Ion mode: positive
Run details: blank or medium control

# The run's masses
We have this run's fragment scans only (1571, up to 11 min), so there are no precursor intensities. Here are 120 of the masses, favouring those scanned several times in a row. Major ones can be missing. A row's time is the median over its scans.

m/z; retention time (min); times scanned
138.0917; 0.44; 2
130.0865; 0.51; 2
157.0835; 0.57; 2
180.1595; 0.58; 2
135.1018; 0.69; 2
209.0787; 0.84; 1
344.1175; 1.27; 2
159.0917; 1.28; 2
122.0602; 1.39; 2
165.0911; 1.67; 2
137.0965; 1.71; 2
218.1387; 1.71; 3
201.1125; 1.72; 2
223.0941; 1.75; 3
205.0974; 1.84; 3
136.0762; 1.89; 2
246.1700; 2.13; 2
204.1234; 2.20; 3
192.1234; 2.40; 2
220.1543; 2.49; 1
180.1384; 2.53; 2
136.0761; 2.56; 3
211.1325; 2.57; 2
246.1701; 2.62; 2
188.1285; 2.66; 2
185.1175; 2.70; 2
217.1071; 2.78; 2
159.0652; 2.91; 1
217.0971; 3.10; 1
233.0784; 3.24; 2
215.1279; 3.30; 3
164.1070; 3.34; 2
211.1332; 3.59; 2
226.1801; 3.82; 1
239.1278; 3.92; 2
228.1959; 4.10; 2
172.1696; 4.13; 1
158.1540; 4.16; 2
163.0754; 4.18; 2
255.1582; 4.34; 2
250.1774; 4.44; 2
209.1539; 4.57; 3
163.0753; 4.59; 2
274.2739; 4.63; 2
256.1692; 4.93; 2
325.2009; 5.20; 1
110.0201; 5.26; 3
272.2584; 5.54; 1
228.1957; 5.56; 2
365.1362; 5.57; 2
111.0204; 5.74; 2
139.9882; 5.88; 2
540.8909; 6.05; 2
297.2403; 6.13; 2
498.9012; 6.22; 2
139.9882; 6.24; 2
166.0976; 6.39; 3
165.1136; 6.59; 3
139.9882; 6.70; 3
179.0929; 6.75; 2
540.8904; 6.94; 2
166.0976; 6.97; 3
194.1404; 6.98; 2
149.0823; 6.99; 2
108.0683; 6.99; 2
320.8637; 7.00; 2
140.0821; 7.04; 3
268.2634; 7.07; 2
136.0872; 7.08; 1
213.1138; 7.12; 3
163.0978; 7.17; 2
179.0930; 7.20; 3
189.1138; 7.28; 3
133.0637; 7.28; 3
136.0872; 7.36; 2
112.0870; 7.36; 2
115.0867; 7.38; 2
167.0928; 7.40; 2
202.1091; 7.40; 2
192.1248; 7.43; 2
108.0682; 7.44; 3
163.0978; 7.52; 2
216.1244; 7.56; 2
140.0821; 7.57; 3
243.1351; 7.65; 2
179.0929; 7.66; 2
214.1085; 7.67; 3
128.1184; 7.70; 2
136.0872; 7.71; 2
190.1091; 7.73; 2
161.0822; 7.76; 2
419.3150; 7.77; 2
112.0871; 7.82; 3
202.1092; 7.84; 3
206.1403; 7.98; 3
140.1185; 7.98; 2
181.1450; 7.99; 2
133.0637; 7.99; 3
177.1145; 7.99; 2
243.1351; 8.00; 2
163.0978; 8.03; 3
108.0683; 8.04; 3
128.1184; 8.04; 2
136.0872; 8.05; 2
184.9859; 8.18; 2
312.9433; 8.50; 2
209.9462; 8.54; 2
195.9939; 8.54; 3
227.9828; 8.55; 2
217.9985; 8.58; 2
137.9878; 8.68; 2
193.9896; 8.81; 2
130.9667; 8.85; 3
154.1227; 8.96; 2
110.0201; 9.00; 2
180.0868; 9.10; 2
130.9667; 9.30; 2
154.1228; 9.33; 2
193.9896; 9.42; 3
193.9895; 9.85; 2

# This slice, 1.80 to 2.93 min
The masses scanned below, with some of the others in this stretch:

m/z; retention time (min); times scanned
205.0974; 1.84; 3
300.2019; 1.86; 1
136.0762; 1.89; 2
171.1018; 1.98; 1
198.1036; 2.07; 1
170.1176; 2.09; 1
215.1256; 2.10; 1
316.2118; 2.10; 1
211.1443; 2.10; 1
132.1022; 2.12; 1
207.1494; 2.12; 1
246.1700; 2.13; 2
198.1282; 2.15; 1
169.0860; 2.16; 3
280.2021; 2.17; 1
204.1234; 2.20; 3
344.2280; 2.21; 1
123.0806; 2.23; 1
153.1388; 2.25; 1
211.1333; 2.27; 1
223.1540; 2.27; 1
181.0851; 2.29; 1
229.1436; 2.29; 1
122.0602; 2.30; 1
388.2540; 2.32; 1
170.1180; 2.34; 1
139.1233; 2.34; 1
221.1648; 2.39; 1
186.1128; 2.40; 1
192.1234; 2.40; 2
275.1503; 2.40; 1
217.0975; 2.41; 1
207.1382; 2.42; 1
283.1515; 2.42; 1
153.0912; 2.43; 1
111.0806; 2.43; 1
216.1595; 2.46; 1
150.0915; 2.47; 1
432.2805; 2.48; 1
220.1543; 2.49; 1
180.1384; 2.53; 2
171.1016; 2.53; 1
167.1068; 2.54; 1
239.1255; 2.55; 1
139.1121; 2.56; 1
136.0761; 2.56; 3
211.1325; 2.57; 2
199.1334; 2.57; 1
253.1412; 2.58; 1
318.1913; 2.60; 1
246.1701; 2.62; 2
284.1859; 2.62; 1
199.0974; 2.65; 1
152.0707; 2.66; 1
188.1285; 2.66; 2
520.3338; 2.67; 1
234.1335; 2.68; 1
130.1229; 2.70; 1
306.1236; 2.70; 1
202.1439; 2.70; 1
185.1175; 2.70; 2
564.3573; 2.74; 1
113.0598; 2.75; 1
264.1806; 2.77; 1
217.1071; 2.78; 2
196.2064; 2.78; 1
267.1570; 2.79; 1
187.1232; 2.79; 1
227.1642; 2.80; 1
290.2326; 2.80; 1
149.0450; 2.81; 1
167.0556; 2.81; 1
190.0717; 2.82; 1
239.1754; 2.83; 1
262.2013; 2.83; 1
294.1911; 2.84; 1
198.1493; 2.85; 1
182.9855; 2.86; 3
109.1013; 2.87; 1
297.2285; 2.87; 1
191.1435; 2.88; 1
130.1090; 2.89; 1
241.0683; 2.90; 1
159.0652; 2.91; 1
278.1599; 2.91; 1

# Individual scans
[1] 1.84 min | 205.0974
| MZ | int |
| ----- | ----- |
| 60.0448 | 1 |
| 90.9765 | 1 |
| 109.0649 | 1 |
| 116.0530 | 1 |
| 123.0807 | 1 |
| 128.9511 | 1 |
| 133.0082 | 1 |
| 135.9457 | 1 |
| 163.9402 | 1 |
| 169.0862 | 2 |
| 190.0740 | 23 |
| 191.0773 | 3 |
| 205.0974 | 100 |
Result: C11H13N2O2+; most likely C11H12N2O2 as [M+H]+. No structure assigned.
Assigned peaks:
  109.0649: C7H9O+
  190.0740: C10H10N2O2+•
  205.0974: C11H13N2O2+ (precursor)

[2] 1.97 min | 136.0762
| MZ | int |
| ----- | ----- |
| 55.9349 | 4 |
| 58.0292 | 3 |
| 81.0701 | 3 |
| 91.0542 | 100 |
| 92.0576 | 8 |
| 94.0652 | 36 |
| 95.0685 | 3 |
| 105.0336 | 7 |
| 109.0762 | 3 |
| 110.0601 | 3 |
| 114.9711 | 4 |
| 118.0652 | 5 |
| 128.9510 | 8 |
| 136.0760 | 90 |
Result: The ion is C8H10NO+.
Assigned peaks:
  91.0542: C7H7+
  94.0652: C6H8N+
  105.0336: C7H5O+
  118.0652: C8H8N+
  136.0760: C8H10NO+ (precursor)

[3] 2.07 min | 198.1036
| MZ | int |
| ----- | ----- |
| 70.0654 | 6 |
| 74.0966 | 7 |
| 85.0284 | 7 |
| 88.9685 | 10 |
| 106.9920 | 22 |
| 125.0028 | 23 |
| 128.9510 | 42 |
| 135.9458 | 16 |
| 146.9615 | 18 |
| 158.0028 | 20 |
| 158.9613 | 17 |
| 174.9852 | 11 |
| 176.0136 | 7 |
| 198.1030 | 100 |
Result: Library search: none. No formula scored well. Fragments with one fitting formula: 70.0654 C4H8N+.

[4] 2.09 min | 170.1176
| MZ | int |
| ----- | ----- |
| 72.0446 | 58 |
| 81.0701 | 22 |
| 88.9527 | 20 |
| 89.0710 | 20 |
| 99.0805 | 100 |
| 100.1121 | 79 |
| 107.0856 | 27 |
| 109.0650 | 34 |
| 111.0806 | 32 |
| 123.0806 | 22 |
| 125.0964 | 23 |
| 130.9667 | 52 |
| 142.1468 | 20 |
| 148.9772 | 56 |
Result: C9H16NO2+; most likely C9H15NO2 as [M+H]+. No structure assigned.
Structure candidates for C9H15NO2 [M+H]+, most likely first:
  0.23 Diacetone acrylamide, C=CC(=O)NC(C)(C)CC(C)=O
  0.05 N-prop-2-enoylhexanamide, C=CC(=O)NC(=O)CCCCC
  0.72 other
Assigned peaks:
  72.0446: C3H6NO+
  81.0701: C6H9+
  99.0805: C6H11O+
  100.1121: C6H14N+
  107.0856: C8H11+
  109.0650: C7H9O+
  111.0806: C7H11O+
  123.0806: C8H11O+
  125.0964: C8H13O+

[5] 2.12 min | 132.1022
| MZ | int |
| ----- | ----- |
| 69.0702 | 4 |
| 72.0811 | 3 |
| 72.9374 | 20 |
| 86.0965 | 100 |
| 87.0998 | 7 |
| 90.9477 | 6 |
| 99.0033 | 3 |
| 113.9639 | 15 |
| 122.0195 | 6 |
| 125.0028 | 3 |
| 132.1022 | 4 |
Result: C6H14NO2+; most likely C6H13NO2 as [M+H]+. No structure assigned. Class: Carboxylic acids and derivatives.
Structure candidates for C6H13NO2 [M+H]+, most likely first:
  0.23 Leucine, CC(C)CC(N)C(=O)O
  0.12 Isoleucine, CCC(C)C(N)C(=O)O
  0.05 Norleucine, CCCCC(N)C(=O)O
  0.60 other
Assigned peaks:
  86.0965: C5H12N+
  132.1022: C6H14NO2+ (precursor)

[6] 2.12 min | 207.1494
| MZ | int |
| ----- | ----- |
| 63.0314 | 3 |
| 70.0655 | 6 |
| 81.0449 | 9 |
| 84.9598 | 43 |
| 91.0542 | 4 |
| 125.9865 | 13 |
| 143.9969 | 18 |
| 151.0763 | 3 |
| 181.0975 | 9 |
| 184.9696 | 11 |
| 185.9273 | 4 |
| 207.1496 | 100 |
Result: Best ion formula, uncertain: C12H19N2O+.

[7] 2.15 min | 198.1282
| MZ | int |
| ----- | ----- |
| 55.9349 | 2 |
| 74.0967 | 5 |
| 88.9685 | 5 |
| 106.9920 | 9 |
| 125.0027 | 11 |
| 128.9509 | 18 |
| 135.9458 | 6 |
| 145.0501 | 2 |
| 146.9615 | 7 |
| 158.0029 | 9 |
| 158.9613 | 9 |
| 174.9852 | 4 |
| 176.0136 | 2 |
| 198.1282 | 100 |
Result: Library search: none. No formula scored well. Fragments with one fitting formula: 74.0967 C4H12N+.

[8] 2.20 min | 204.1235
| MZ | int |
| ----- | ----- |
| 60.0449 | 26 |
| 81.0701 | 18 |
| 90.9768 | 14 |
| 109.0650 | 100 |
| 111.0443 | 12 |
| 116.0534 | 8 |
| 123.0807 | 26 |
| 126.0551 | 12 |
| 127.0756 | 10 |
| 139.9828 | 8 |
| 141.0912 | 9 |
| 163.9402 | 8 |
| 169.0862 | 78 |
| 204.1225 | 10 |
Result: The ion is C9H18NO4+.
Assigned peaks:
  81.0701: C6H9+
  109.0650: C7H9O+
  111.0443: C6H7O2+
  123.0807: C8H11O+
  127.0756: C7H11O2+
  141.0912: C8H13O2+
  169.0862: C9H13O3+
  204.1225: C9H18NO4+ (precursor)

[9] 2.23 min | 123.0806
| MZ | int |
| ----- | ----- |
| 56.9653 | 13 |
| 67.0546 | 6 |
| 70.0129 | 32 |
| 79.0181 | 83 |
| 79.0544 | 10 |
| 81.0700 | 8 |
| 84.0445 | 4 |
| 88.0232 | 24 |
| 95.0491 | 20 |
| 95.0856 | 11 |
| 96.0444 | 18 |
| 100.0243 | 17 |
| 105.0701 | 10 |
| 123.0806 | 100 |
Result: C8H11O+; most likely C8H10O as [M+H]+. No structure assigned.
Assigned peaks:
  67.0546: C5H7+
  79.0181: C5H3O+
  79.0544: C6H7+
  81.0700: C6H9+
  95.0491: C6H7O+
  95.0856: C7H11+
  105.0701: C8H9+
  123.0806: C8H11O+ (precursor)

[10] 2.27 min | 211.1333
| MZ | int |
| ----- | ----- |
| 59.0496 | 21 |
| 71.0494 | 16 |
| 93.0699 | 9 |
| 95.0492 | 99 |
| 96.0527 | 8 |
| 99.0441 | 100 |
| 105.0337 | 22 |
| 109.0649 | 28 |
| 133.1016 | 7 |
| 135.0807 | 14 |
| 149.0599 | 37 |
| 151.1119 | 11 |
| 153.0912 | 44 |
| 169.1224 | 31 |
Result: The ion is C12H19O3+.
Assigned peaks:
  59.0496: C3H7O+
  71.0494: C4H7O+
  93.0699: C7H9+
  95.0492: C6H7O+
  99.0441: C5H7O2+
  105.0337: C7H5O+
  109.0649: C7H9O+
  133.1016: C10H13+
  135.0807: C9H11O+
  149.0599: C9H9O2+
  151.1119: C10H15O+
  153.0912: C9H13O2+
  169.1224: C10H17O2+

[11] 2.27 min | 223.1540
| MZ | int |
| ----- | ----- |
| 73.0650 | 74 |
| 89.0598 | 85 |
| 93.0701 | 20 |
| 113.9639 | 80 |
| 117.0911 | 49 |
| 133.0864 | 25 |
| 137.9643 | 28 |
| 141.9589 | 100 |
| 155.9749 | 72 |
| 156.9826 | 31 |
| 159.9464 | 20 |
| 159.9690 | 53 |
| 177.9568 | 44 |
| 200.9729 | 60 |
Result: Best ion formula, uncertain: C10H23O5+. Some main peaks are unassigned, so the spectrum may be mixed.

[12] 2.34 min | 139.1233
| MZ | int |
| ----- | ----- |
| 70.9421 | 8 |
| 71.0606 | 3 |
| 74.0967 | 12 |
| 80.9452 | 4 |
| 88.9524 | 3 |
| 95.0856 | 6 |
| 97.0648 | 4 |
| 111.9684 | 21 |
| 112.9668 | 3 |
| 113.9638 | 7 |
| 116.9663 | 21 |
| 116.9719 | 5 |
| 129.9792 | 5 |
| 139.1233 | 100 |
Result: Best ion formula, uncertain: C8H15N2+. The call may need more than this one scan.

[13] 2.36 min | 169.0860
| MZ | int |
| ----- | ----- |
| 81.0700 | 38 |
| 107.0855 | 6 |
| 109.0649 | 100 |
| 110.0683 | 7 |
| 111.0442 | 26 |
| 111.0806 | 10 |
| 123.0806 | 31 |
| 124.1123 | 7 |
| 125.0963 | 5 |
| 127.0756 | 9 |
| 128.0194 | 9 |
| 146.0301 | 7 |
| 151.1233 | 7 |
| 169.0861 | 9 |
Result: The ion is C9H13O3+.
Assigned peaks:
  81.0700: C6H9+
  107.0855: C8H11+
  109.0649: C7H9O+
  111.0442: C6H7O2+
  111.0806: C7H11O+
  123.0806: C8H11O+
  125.0963: C8H13O+
  127.0756: C7H11O2+
  169.0861: C9H13O3+ (precursor)

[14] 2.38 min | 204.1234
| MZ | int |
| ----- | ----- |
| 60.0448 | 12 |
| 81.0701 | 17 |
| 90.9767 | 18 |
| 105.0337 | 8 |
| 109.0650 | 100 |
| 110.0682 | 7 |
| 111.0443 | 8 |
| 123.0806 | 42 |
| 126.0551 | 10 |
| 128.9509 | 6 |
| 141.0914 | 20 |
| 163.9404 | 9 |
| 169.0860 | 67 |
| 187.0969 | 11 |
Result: C9H18NO4+; most likely C9H14O4 as [M+NH4]+. No structure assigned.
Structure candidates for C9H14O4 [M+NH4]+, most likely first:
  0.06 3-(2,2-dimethyl-5-oxooxolan-3-yl)propanoic acid, CC1(C)OC(=O)CC1CCC(=O)O
  0.04 3-hydroxy-5,5-dimethyl-3-(2-oxopropyl)oxolan-2-one, CC(=O)CC1(O)CC(C)(C)OC1=O
  0.90 other
Assigned peaks:
  81.0701: C6H9+
  105.0337: C7H5O+
  109.0650: C7H9O+
  111.0443: C6H7O2+
  123.0806: C8H11O+
  141.0914: C8H13O2+
  169.0860: C9H13O3+
  187.0969: C9H15O4+

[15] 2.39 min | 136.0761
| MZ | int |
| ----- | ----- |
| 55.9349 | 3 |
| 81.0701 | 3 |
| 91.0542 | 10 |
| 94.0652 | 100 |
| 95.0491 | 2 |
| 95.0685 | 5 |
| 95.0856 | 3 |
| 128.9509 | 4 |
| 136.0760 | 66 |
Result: The ion is C8H10NO+.
Assigned peaks:
  91.0542: C7H7+
  94.0652: C6H8N+
  136.0760: C8H10NO+ (precursor)

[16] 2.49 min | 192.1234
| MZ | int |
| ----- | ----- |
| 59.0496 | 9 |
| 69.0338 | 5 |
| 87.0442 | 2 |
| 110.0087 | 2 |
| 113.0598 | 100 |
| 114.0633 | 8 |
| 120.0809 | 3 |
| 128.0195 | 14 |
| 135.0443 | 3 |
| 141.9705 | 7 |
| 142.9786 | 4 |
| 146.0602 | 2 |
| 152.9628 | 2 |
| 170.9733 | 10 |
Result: C8H18NO4+; most likely C8H14O4 as [M+NH4]+. No structure assigned.
Structure candidates for C8H14O4 [M+NH4]+, most likely first:
  0.40 2-(2-hydroxyethoxy)ethyl 2-methylprop-2-enoate, C=C(C)C(=O)OCCOCCO
  0.60 other
Assigned peaks:
  59.0496: C3H7O+
  69.0338: C4H5O+
  113.0598: C6H9O2+

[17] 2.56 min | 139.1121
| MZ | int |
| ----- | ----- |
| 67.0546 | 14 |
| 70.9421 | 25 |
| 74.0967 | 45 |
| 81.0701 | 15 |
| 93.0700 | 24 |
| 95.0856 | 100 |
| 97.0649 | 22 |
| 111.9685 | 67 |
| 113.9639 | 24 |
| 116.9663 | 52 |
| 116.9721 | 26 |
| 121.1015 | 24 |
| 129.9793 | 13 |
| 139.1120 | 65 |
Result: Best ion formula, uncertain: C9H15O+.

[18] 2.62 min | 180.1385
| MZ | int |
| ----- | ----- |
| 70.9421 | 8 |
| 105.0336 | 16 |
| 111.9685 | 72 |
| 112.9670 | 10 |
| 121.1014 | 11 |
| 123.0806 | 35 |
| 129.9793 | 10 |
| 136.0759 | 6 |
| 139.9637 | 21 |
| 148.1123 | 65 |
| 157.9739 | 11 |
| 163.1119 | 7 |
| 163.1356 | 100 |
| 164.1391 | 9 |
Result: The ion is C11H18NO+.
Assigned peaks:
  121.1014: C9H13+
  123.0806: C8H11O+
  136.0759: C8H10NO+
  148.1123: C10H14N+
  163.1119: C11H15O+
  163.1356: C11H17N+•

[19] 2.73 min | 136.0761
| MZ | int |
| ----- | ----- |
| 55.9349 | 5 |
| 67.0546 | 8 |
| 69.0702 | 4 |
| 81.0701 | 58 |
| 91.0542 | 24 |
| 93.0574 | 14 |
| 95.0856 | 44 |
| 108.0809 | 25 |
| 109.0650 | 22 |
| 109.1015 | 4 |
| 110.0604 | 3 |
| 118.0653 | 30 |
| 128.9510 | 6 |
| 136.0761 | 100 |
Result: The ion is C8H10NO+.
Assigned peaks:
  67.0546: C5H7+
  69.0702: C5H9+
  81.0701: C6H9+
  91.0542: C7H7+
  93.0574: C6H7N+•
  108.0809: C7H10N+
  109.0650: C7H9O+
  110.0604: C6H8NO+
  118.0653: C8H8N+
  136.0761: C8H10NO+ (precursor)

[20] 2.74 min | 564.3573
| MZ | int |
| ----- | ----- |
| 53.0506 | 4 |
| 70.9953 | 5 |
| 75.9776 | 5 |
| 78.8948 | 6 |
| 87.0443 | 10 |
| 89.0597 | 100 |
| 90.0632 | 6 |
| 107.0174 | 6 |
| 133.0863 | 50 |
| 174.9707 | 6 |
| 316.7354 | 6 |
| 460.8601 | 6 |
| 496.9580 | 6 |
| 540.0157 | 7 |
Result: Best ion formula, uncertain: C24H54NO13+. This ion alone may not settle the call.
Assigned peaks:
  87.0443: C4H7O2+
  89.0597: C4H9O2+
  133.0863: C6H13O3+

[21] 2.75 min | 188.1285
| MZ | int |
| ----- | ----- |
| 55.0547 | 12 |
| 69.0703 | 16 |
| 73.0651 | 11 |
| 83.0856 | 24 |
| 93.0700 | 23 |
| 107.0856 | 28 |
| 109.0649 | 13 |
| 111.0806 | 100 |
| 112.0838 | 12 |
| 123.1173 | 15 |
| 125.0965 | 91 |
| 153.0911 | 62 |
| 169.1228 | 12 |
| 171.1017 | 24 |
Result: C9H18NO3+; most likely C9H14O3 as [M+NH4]+. No structure assigned. Class: Lactones.
Structure candidates for C9H14O3 [M+NH4]+, most likely first:
  0.06 5-acetyl-4,4,5-trimethyloxolan-2-one, CC(=O)C1(C)OC(=O)CC1(C)C
  0.04 7-acetyl-7-methyloxepan-2-one, CC(=O)C1(C)CCCCC(=O)O1
  0.90 other
Assigned peaks:
  55.0547: C4H7+
  69.0703: C5H9+
  73.0651: C4H9O+
  83.0856: C6H11+
  93.0700: C7H9+
  107.0856: C8H11+
  109.0649: C7H9O+
  111.0806: C7H11O+
  125.0965: C8H13O+
  153.0911: C9H13O2+
  171.1017: C9H15O3+

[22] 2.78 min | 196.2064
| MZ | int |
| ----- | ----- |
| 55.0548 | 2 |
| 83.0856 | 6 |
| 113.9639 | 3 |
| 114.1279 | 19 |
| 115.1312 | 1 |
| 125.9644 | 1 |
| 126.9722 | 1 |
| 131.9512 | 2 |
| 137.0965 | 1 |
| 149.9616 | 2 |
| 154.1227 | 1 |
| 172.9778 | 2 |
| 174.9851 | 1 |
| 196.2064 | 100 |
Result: Tentatively N,N-Dicyclohexylmethylamine, CN(C1CCCCC1)C1CCCCC1 or a related isomer (C13H25N, [M+H]+). Class: Organonitrogen compounds.
Structure candidates for C13H25N [M+H]+, most likely first:
  0.40 N,N-Dicyclohexylmethylamine, CN(C1CCCCC1)C1CCCCC1
  0.60 other
Assigned peaks:
  55.0548: C4H7+
  83.0856: C6H11+
  114.1279: C7H16N+
  196.2064: C13H26N+ (precursor)

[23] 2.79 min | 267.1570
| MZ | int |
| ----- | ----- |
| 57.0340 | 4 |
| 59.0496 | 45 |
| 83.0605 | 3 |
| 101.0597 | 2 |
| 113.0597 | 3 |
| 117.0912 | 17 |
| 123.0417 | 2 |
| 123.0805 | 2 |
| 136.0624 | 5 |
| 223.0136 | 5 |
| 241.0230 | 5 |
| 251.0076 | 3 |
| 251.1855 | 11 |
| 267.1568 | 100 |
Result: C13H24NaO4+; most likely C13H24O4 as [M+Na]+. No structure assigned. This scan alone may not settle the call.
Assigned peaks:
  57.0340: C3H5O+
  59.0496: C3H7O+
  101.0597: C5H9O2+
  113.0597: C6H9O2+
  117.0912: C6H13O2+
  123.0417: C5H8NaO2+
  123.0805: C8H11O+
  267.1568: C13H24NaO4+ (precursor)

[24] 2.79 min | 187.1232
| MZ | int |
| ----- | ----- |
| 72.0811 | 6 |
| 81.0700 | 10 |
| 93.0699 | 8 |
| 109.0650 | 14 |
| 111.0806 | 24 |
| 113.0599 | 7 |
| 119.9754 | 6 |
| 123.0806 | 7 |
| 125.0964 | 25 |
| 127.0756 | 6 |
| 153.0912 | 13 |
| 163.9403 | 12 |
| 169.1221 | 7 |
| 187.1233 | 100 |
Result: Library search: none. No formula scored well. Fragments with one fitting formula: 93.0699 C7H9+, 81.0700 C6H9+.

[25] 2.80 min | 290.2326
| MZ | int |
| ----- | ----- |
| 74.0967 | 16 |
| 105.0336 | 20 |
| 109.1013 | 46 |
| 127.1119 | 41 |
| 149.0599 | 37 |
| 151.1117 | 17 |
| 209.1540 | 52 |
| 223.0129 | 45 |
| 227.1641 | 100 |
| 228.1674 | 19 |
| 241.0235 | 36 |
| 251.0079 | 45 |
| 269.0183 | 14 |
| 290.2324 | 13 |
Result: Best ion formula, uncertain: C15H32NO4+.
Assigned peaks:
  74.0967: C4H12N+
  105.0336: C7H5O+
  109.1013: C8H13+
  127.1119: C8H15O+
  151.1117: C10H15O+
  209.1540: C13H21O2+
  227.1641: C13H23O3+
  290.2324: C15H32NO4+ (precursor)

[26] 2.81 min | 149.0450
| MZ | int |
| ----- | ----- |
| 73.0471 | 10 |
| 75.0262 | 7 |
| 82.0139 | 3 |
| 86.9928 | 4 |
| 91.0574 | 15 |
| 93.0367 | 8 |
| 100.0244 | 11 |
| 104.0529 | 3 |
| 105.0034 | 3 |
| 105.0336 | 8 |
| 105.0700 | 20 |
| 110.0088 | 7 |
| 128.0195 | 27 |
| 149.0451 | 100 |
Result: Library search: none. No formula scored well.

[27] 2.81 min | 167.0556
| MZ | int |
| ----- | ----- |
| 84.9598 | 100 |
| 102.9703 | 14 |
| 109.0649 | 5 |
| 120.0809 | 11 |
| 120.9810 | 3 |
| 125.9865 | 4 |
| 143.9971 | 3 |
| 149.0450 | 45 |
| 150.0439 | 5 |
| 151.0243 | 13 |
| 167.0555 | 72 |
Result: Best ion formula, uncertain: C6H7N4O2+. The call may need more than this one scan.

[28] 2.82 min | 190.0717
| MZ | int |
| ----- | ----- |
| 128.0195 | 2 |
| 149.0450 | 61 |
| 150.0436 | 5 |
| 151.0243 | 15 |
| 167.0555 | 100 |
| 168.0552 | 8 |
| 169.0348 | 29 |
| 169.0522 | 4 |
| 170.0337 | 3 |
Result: Likely siloxane background ion.

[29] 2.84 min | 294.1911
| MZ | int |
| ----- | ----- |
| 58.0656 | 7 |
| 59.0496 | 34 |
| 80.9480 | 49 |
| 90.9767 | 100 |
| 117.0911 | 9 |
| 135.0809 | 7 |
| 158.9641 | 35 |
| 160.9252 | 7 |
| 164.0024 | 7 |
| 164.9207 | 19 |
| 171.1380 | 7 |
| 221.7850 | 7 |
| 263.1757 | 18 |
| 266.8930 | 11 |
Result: Likely inorganic or metal-containing ion.

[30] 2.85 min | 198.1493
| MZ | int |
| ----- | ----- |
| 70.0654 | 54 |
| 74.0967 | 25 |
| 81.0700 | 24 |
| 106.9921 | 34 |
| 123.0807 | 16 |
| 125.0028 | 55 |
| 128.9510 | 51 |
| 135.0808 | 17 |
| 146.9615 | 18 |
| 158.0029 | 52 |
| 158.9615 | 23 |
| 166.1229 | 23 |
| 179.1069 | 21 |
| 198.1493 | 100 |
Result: The ion is C11H20NO2+. This ion alone may not settle the call.
Assigned peaks:
  70.0654: C4H8N+
  74.0967: C4H12N+
  81.0700: C6H9+
  123.0807: C8H11O+
  135.0808: C9H11O+
  166.1229: C10H16NO+
  198.1493: C11H20NO2+ (precursor)

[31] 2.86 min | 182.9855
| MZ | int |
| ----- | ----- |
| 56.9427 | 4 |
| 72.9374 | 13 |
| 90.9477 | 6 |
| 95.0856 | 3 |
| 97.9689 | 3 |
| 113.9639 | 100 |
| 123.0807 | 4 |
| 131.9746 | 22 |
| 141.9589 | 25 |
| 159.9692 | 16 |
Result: Likely inorganic or metal-containing ion.

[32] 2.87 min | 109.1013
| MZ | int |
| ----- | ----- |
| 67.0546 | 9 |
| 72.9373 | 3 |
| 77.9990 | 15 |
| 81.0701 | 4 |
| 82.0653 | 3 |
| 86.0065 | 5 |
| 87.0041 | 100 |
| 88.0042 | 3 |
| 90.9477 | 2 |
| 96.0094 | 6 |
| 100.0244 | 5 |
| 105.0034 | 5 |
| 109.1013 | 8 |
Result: The ion is C8H13+. This scan alone may not settle the call. Some main peaks are unassigned, so the spectrum may be mixed.

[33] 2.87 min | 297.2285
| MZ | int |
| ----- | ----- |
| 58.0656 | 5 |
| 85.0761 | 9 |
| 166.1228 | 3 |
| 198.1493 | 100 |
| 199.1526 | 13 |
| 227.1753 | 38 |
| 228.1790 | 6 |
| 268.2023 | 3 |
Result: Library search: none. Candidate ion formulas, none certain: C15H29N4O2+ 0.61. The first would be C15H28N4O2 as [M+H]+. Assuming C15H29N4O2+: peaks explained: 227.1753 C12H23N2O2+, 198.1493 C11H20NO2+, 85.0761 C4H9N2+, 58.0656 C3H8N+.

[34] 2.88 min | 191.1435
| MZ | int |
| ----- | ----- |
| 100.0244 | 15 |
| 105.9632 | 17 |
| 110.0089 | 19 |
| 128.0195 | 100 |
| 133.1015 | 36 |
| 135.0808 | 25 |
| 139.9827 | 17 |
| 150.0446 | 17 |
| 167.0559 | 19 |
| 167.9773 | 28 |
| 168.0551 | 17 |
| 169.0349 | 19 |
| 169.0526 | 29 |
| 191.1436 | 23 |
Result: Best ion formula, uncertain: C13H19O+. Some main peaks are unassigned, so the spectrum may be mixed.

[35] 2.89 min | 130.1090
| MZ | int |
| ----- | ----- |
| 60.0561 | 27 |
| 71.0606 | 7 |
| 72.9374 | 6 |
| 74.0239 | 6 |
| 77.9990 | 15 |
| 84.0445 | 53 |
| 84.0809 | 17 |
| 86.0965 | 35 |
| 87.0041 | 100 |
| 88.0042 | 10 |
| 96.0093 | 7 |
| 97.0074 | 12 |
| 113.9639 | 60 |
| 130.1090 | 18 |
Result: C4H12N5+; most likely C4H11N5 as [M+H]+. No structure assigned. Some main peaks are unassigned, so the spectrum may be mixed.

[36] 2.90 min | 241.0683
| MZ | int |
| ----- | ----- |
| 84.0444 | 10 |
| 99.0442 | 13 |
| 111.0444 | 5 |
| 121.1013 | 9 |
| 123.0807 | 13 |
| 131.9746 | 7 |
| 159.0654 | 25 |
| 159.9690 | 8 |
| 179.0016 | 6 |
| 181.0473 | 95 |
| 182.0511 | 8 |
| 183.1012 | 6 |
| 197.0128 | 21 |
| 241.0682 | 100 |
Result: Tentatively triacetin, CC(=O)OCC(COC(C)=O)OC(C)=O or a related isomer (C9H14O6, [M+Na]+).
Structure candidates for C9H14O6 [M+Na]+, most likely first:
  0.43 triacetin, CC(=O)OCC(COC(C)=O)OC(C)=O
  0.07 dimethyl 3-acetyloxypentanedioate, COC(=O)CC(CC(=O)OC)OC(C)=O
  0.50 other
Assigned peaks:
  99.0442: C5H7O2+
  111.0444: C6H7O2+
  123.0807: C8H11O+
  159.0654: C7H11O4+
  181.0473: C7H10NaO4+
  241.0682: C9H14NaO6+ (precursor)

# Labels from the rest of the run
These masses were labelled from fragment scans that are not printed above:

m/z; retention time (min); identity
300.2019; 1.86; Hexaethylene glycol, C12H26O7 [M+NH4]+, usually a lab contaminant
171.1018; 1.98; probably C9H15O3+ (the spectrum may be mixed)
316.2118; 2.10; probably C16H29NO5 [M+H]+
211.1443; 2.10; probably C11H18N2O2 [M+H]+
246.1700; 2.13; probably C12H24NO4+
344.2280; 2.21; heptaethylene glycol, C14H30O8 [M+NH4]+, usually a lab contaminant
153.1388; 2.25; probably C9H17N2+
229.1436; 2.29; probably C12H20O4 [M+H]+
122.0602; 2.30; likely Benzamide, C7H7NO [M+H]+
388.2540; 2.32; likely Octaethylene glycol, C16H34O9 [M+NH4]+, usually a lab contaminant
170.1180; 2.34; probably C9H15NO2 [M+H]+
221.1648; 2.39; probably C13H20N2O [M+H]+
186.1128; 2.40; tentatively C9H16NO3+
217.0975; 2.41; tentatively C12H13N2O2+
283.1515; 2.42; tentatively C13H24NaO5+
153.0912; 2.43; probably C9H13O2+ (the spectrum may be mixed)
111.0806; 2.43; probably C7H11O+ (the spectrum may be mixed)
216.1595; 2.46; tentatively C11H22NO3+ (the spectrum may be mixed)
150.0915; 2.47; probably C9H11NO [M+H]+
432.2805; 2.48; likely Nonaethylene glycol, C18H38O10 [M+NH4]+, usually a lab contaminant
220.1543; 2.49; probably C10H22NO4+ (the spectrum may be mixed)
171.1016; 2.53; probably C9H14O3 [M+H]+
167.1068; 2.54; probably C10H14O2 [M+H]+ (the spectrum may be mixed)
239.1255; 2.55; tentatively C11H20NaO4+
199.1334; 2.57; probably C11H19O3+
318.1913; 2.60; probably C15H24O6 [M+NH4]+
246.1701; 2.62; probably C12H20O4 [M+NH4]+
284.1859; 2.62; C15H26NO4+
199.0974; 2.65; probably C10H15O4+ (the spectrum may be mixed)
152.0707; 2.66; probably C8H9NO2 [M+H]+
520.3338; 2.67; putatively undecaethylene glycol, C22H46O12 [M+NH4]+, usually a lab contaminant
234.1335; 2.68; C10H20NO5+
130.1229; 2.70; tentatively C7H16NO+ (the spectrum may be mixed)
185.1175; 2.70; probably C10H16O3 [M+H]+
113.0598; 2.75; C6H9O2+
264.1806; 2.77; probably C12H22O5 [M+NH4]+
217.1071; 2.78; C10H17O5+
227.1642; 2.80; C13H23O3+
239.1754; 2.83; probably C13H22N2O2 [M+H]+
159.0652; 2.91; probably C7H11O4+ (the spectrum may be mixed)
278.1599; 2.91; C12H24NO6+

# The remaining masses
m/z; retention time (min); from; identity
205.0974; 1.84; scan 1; probably C11H12N2O2 [M+H]+
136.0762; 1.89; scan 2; C8H10NO+
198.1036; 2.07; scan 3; unassigned
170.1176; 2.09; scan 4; probably C9H15NO2 [M+H]+
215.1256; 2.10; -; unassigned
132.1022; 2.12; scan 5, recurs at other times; probably C6H13NO2 [M+H]+ (perhaps background, or a peak's tail)
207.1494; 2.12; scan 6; tentatively C12H19N2O+
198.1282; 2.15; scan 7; unassigned
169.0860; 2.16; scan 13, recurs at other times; C9H13O3+ (perhaps background, or a peak's tail)
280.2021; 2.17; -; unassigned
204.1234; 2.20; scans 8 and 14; probably C9H14O4 [M+NH4]+
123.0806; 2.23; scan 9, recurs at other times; probably C8H10O [M+H]+ (perhaps background, or a peak's tail)
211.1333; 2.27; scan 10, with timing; probably [M+H-H2O]+ of the molecule that gives 229.1436 (C12H20O4)
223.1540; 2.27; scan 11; tentatively C10H23O5+ (the spectrum may be mixed)
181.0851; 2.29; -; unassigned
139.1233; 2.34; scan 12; tentatively C8H15N2+
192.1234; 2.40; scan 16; probably C8H14O4 [M+NH4]+
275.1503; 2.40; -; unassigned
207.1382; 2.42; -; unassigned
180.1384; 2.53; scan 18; C11H18NO+
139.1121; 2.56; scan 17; tentatively C9H15O+
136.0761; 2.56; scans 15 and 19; C8H10NO+
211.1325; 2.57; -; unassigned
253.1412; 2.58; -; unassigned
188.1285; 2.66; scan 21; probably C9H14O3 [M+NH4]+
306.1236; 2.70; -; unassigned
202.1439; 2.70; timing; probably [M+NH4]+ of the molecule that gives 185.1175 (C10H16O3)
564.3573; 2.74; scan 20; tentatively C24H54NO13+
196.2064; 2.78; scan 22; tentatively N,N-Dicyclohexylmethylamine or an isomer, C13H25N [M+H]+, usually a lab contaminant
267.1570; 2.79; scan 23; probably C13H24O4 [M+Na]+
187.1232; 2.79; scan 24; unassigned
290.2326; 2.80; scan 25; tentatively C15H32NO4+
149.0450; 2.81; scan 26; unassigned
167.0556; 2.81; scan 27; tentatively C6H7N4O2+
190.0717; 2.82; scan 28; probably a siloxane background ion
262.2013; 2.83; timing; probably [M+NH4]+ of the molecule that gives 267.1570 (C13H24O4)
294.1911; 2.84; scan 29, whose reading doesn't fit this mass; unassigned
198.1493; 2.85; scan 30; probably C11H20NO2+
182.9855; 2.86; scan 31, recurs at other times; probably an inorganic or metal-containing ion (perhaps background, or a peak's tail)
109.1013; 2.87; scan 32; probably C8H13+ (the spectrum may be mixed)
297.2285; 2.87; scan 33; unassigned
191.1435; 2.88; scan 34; tentatively C13H19O+ (the spectrum may be mixed)
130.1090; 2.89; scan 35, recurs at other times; probably C4H11N5 [M+H]+ (the spectrum may be mixed) (perhaps background, or a peak's tail)
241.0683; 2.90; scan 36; tentatively triacetin or an isomer, C9H14O6 [M+Na]+

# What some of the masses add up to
- At 2.29 min, 2 masses probably come from one molecule, C12H20O4: 229.1436 [M+H]+ and 211.1333 [M+H-H2O]+.
- At 2.70 min, 2 masses probably come from one molecule, C10H16O3: 185.1175 [M+H]+ and 202.1439 [M+NH4]+.
- At 2.79 min, 2 masses probably come from one molecule, C13H24O4: 267.1570 [M+Na]+ and 262.2013 [M+NH4]+.